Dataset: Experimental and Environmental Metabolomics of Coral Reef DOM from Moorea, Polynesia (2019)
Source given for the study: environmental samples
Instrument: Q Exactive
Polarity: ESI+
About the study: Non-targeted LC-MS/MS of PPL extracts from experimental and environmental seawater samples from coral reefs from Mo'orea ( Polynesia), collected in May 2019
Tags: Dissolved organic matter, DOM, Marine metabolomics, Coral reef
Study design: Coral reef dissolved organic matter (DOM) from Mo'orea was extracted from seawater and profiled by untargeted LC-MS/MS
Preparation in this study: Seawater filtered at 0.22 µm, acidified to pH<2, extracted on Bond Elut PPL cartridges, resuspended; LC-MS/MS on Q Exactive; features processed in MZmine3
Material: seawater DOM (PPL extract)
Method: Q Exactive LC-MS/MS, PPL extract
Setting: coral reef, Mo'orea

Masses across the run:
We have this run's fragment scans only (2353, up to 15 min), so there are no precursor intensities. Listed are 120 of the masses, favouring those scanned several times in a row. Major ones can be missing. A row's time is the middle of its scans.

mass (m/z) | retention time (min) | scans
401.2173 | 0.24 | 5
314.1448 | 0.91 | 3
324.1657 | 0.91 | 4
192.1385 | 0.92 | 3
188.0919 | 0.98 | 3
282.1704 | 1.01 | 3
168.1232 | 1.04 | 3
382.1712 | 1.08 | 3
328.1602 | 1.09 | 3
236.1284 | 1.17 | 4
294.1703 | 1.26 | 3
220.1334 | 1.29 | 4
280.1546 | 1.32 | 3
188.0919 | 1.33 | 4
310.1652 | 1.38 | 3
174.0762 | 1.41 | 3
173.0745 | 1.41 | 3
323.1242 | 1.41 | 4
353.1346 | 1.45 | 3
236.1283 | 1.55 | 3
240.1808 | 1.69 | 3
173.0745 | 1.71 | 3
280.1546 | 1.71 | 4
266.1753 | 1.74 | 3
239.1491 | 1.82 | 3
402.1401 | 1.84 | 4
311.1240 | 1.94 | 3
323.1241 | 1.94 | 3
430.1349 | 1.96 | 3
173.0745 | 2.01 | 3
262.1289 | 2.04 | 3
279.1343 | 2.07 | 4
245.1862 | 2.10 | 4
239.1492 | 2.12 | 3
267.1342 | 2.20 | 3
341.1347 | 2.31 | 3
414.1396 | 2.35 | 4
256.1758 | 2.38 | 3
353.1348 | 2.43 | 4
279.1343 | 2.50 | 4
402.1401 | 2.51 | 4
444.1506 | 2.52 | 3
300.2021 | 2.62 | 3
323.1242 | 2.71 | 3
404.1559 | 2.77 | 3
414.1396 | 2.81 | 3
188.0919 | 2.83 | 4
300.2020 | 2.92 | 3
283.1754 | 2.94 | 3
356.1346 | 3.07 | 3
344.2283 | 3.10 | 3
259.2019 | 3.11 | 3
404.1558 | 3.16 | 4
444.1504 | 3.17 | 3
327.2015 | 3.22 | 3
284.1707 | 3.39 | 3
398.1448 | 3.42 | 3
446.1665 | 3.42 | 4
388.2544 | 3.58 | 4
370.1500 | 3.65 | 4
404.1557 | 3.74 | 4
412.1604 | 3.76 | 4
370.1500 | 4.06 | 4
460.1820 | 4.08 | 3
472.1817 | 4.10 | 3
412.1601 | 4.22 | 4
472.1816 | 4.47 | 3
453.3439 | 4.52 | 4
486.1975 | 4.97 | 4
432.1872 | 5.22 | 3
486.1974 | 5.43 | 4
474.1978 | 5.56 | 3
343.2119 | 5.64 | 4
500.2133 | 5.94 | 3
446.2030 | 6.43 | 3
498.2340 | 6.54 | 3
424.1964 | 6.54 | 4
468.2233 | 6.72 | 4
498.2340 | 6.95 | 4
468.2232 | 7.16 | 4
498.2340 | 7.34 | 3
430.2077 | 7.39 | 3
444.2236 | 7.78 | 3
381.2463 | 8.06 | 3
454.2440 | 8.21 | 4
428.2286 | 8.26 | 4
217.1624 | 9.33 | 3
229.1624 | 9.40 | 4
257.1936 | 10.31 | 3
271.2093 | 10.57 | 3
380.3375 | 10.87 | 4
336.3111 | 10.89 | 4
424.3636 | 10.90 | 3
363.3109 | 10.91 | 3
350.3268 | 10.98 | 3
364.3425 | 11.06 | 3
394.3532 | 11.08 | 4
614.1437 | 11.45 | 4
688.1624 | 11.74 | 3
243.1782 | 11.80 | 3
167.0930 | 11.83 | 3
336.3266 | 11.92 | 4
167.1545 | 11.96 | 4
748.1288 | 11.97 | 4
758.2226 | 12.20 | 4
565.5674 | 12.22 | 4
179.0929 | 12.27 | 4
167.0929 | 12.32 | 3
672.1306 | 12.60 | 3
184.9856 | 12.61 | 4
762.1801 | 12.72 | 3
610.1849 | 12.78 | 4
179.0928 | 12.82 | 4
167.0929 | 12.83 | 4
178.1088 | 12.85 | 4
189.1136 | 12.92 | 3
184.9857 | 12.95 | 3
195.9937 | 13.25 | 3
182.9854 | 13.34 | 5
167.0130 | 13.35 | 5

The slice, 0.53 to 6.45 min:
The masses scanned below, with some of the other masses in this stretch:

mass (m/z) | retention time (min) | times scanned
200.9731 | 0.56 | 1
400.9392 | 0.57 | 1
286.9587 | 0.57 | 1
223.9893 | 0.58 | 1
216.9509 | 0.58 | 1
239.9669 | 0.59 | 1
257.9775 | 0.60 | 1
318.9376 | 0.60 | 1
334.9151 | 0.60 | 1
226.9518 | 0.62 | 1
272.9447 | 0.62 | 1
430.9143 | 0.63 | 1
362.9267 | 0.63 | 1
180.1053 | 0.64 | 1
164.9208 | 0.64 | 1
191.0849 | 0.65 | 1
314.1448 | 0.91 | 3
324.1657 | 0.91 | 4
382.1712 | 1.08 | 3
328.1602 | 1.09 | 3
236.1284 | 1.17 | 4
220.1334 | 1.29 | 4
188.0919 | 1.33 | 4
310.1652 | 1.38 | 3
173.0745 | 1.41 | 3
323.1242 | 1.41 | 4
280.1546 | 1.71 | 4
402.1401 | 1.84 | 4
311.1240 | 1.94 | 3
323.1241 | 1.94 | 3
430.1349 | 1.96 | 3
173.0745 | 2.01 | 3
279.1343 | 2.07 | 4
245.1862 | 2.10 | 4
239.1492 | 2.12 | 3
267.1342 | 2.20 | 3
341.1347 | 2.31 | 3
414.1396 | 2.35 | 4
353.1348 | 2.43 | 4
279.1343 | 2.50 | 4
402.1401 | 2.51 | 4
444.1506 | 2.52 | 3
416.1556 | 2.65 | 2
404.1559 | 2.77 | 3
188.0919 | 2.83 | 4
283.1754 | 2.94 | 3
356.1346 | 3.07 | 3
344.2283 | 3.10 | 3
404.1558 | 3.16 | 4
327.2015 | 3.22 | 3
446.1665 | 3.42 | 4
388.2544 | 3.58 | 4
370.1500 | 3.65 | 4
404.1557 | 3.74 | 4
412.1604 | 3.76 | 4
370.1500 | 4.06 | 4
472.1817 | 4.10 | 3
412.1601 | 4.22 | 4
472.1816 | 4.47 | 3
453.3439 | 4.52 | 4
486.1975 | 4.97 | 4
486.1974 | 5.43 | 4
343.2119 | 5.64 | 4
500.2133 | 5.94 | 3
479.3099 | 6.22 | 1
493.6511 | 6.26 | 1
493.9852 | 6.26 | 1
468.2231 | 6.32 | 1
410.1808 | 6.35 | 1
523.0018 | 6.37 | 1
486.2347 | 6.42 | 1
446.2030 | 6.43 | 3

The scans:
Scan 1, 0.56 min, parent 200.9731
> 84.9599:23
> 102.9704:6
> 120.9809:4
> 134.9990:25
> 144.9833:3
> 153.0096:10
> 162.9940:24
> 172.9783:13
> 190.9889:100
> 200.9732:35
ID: Likely calcium adduct ion: CaC8H3NO3+.

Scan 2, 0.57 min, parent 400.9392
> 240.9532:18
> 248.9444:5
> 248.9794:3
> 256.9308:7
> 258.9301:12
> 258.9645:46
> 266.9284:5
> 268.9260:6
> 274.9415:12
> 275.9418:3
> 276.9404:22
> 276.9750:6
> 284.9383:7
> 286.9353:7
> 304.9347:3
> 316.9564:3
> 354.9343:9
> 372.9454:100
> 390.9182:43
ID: Reads as inorganic or metal-containing ion.

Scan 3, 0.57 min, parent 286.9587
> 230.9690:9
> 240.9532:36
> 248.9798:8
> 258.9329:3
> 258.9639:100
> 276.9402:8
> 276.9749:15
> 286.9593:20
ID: Reads as inorganic or metal-containing ion.

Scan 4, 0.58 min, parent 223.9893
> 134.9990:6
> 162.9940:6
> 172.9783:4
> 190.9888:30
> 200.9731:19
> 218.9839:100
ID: Reads as metal adduct ion.

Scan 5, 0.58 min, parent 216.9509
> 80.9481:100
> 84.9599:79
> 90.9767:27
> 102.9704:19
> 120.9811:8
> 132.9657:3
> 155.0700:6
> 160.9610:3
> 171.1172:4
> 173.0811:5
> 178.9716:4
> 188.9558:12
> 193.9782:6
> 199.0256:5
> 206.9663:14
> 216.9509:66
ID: Reads as inorganic or metal-containing ion.

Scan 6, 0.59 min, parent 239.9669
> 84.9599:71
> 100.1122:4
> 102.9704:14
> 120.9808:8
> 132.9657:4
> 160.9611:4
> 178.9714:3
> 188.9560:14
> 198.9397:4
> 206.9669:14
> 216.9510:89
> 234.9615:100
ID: Reads as inorganic or metal-containing ion.

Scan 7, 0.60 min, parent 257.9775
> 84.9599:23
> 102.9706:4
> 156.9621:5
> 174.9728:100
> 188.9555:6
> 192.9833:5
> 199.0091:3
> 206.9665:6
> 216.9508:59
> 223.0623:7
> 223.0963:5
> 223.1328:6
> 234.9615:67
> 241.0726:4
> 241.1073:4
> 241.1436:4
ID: Reads as inorganic or metal-containing ion.

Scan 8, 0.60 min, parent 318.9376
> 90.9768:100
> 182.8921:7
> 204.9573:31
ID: Reads as inorganic or metal-containing ion.

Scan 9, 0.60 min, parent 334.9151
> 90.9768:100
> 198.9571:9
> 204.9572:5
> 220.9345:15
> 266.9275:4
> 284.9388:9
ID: Reads as inorganic or metal-containing ion.

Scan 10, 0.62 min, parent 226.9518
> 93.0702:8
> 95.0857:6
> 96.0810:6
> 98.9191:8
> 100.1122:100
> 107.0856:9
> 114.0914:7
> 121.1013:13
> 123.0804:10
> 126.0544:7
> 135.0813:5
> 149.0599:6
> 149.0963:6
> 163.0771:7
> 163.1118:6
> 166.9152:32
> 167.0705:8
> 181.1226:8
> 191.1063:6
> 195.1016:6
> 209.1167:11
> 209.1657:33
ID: Reads as salt cluster ion. This scan alone may not settle the call.

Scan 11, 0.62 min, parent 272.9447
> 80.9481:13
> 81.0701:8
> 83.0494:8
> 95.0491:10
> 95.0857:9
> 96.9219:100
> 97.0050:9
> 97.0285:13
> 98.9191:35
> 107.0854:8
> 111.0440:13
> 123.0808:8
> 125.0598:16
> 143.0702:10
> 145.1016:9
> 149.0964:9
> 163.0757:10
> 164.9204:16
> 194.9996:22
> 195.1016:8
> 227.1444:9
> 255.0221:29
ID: Reads as inorganic or metal-containing ion. This scan alone may not settle the call.

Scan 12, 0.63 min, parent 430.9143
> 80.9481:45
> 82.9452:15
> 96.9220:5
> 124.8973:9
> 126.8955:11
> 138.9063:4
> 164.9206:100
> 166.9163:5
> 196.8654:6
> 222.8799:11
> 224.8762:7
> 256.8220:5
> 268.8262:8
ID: Reads as salt cluster ion.

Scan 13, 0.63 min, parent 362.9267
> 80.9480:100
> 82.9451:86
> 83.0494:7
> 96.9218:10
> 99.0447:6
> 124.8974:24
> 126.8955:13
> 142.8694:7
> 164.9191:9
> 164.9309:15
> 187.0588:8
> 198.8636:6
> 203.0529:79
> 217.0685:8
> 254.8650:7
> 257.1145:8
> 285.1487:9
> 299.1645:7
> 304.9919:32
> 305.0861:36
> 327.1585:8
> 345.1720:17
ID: Reads as salt cluster ion.

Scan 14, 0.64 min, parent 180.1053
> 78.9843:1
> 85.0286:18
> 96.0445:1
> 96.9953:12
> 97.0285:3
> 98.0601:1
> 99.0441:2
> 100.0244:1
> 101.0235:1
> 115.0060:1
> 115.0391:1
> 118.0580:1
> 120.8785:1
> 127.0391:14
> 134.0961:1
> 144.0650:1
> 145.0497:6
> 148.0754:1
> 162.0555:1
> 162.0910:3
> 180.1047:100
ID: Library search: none. No confident formula.

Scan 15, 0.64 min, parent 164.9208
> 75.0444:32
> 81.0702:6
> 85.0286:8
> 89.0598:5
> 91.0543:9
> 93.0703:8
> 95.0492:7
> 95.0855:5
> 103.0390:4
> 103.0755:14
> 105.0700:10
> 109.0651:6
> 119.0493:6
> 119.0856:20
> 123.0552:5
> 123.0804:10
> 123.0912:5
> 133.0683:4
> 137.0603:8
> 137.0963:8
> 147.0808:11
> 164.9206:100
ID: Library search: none. No confident formula.

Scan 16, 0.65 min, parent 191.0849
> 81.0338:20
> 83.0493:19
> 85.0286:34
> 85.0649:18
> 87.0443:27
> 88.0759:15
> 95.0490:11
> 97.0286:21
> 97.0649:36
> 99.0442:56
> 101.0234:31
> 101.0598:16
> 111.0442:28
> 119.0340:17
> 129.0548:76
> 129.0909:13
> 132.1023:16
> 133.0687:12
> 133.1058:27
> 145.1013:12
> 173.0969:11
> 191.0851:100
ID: Likely formula C7H14N2O2S ([M+H]+, ion C7H15N2O2S+). This scan alone may not settle the call.
Annotated peaks: 81.0338 = C5H5O+; 83.0493 = C5H7O+; 85.0286 = C4H5O2+; 85.0649 = C5H9O+; 87.0443 = C4H7O2+; 88.0759 = C4H10NO+; 95.0490 = C6H7O+; 97.0286 = C5H5O2+; 97.0649 = C6H9O+ loss of CH6N2OS; 99.0442 = C5H7O2+ loss of C2H8N2S; 101.0598 = C5H9O2+ loss of C2H6N2S; 111.0442 = C6H7O2+; 129.0909 = C7H13O2+ loss of H2N2S; 132.1023 = C6H14NO2+ loss of CHNS; 133.0687 = C6H13OS+ loss of CH2N2O; 191.0851 = C7H15N2O2S+ precursor

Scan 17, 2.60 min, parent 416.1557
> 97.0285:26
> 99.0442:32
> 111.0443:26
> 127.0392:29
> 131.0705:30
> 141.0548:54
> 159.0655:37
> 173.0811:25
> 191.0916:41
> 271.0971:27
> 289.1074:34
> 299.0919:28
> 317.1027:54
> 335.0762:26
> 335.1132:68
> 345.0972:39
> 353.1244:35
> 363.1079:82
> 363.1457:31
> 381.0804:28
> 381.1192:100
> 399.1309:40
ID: Composition C18H26NO10+; not identified further.
Annotated peaks: 97.0285 = C5H5O2+; 99.0442 = C5H7O2+; 111.0443 = C6H7O2+; 127.0392 = C6H7O3+; 131.0705 = C6H11O3+; 141.0548 = C7H9O3+; 159.0655 = C7H11O4+; 173.0811 = C8H13O4+; 191.0916 = C8H15O5+; 271.0971 = C16H15O4+; 289.1074 = C16H17O5+; 299.0919 = C17H15O5+; 317.1027 = C17H17O6+; 335.0762 = C16H15O8+; 335.1132 = C17H19O7+; 345.0972 = C18H17O7+; 353.1244 = C17H21O8+ loss of CH5NO2; 363.1079 = C18H19O8+ loss of 2 H2O + NH3; 381.1192 = C18H21O9+ loss of H2O + NH3

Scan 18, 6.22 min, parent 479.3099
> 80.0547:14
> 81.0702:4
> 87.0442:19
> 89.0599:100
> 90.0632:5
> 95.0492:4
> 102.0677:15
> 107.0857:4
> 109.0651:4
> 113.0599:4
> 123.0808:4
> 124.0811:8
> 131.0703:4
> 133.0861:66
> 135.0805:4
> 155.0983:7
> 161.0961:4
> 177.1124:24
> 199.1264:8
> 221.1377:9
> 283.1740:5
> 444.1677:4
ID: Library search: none. No confident formula. Fragments with one fitting formula: 133.0861 C6H13O3+, 89.0599 C4H9O2+, 87.0442 C4H7O2+. Often a marker: 133.0861 (polyethylene glycol unit), 89.0599 (polyethylene glycol unit); isomers are possible.

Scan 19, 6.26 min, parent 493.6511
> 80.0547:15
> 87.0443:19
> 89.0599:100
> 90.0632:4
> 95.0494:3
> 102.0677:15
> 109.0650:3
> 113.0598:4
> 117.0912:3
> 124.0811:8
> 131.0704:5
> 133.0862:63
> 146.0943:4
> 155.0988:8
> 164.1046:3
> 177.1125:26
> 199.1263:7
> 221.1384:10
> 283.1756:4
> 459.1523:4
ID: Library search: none. No confident formula. Fragments with one fitting formula: 133.0862 C6H13O3+, 131.0704 C6H11O3+, 89.0599 C4H9O2+, 87.0443 C4H7O2+. Often a marker: 133.0862 (polyethylene glycol unit), 89.0599 (polyethylene glycol unit); isomers are possible.

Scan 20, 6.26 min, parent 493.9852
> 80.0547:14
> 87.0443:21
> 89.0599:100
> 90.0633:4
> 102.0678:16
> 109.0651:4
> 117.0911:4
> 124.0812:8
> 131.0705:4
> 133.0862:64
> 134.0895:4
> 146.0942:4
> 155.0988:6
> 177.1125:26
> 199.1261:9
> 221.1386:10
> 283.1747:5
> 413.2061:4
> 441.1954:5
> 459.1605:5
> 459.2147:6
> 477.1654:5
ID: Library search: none. No confident formula. Fragments with one fitting formula: 133.0862 C6H13O3+, 89.0599 C4H9O2+, 87.0443 C4H7O2+. Often a marker: 133.0862 (polyethylene glycol unit), 89.0599 (polyethylene glycol unit); isomers are possible.

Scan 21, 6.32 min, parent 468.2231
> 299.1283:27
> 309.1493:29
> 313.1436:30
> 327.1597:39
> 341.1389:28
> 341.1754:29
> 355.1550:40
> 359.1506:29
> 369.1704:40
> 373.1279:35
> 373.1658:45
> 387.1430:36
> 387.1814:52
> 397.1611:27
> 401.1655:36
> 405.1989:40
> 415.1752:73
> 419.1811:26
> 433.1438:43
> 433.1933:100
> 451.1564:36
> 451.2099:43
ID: Composition C23H34NO9+; not identified further.
Annotated peaks: 309.1493 = C20H21O3+; 327.1597 = C20H23O4+; 341.1389 = C20H21O5+; 341.1754 = C21H25O4+; 355.1550 = C21H23O5+; 359.1506 = C20H23O6+; 369.1704 = C22H25O5+; 373.1279 = C20H21O7+; 373.1658 = C21H25O6+; 387.1430 = C21H23O7+; 387.1814 = C22H27O6+; 405.1989 = C18H31NO9+•; 415.1752 = C23H27O7+ loss of 2 H2O + NH3

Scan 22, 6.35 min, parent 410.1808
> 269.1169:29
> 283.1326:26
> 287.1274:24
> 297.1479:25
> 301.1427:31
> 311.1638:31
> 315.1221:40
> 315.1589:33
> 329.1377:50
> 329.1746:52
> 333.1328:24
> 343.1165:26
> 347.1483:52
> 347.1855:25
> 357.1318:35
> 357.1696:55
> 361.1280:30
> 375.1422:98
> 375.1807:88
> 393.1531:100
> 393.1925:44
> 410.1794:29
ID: Likely formula C20H24O8 ([M+NH4]+, ion C20H28NO8+).

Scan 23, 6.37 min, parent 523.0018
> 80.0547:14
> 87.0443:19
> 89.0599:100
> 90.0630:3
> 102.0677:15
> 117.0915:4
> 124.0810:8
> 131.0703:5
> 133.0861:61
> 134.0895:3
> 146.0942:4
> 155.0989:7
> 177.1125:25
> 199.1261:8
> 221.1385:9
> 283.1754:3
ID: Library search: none. No confident formula. Fragments with one fitting formula: 133.0861 C6H13O3+, 89.0599 C4H9O2+, 87.0443 C4H7O2+. Often a marker: 133.0861 (polyethylene glycol unit), 89.0599 (polyethylene glycol unit); isomers are possible.

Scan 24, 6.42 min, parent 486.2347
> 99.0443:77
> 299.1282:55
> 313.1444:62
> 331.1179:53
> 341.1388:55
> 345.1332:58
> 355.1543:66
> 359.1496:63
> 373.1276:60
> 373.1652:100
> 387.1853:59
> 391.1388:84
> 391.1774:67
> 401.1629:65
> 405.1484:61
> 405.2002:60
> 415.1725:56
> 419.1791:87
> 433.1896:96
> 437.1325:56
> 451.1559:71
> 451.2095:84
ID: Composition C23H36NO10+; not identified further.

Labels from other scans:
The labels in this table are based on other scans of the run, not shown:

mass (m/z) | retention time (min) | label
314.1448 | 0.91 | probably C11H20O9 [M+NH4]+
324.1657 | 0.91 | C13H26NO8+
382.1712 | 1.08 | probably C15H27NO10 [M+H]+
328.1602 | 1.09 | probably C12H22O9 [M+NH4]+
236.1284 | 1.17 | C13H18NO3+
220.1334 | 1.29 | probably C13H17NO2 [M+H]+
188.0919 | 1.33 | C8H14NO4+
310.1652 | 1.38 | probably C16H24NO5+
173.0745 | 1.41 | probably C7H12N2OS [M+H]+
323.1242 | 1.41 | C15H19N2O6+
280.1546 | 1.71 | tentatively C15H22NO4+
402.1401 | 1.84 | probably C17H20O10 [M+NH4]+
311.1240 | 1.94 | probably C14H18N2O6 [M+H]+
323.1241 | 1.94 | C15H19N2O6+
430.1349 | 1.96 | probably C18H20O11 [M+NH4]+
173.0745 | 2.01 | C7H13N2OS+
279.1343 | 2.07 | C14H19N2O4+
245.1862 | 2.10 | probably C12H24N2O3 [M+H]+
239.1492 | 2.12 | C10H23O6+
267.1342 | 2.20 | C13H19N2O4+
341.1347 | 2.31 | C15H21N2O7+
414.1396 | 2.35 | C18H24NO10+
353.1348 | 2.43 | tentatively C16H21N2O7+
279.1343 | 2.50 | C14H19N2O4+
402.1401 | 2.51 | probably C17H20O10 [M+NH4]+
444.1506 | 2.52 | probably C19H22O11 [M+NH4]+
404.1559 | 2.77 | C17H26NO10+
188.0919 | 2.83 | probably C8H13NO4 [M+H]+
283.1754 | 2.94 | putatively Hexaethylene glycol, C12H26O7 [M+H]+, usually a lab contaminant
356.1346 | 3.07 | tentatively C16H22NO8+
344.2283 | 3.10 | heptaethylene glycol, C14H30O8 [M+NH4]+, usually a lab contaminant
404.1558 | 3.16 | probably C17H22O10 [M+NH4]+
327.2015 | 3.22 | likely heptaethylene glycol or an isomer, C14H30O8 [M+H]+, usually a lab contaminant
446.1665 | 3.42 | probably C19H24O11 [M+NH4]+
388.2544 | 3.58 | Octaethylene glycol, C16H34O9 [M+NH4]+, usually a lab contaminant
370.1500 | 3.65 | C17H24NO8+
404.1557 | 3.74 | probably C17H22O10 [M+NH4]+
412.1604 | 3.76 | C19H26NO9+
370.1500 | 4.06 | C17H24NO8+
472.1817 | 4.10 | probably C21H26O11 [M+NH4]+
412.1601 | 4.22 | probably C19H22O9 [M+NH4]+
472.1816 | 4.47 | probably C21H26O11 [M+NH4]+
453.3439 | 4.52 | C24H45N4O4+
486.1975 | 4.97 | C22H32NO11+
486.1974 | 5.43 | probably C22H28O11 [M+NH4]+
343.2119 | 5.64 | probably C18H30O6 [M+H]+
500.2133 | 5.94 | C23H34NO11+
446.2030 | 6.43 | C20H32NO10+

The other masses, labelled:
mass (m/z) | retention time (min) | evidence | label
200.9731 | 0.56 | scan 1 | probably a calcium adduct ion
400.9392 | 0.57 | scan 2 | probably an inorganic or metal-containing ion
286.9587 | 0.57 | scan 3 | probably an inorganic or metal-containing ion
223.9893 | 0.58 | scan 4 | probably a metal adduct ion
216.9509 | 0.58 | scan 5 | probably an inorganic or metal-containing ion
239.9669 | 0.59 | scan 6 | probably an inorganic or metal-containing ion
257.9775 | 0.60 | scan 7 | probably an inorganic or metal-containing ion
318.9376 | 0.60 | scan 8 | probably an inorganic or metal-containing ion
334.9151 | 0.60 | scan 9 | probably an inorganic or metal-containing ion
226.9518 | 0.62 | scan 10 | probably a salt cluster ion
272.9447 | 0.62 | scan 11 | probably an inorganic or metal-containing ion
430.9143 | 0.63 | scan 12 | probably a salt cluster ion
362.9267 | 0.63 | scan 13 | probably a salt cluster ion
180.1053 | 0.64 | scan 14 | unknown
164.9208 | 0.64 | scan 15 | unknown
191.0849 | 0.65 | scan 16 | probably C7H14N2O2S [M+H]+
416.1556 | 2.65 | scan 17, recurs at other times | C18H26NO10+ (perhaps background, or a peak's tail)
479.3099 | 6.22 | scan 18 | unknown
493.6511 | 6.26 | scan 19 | unknown
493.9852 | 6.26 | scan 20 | unknown
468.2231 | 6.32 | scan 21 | C23H34NO9+
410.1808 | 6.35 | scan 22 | probably C20H24O8 [M+NH4]+
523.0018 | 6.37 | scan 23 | unknown
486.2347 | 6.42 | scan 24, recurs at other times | probably C23H36NO10+ (perhaps background, or a peak's tail)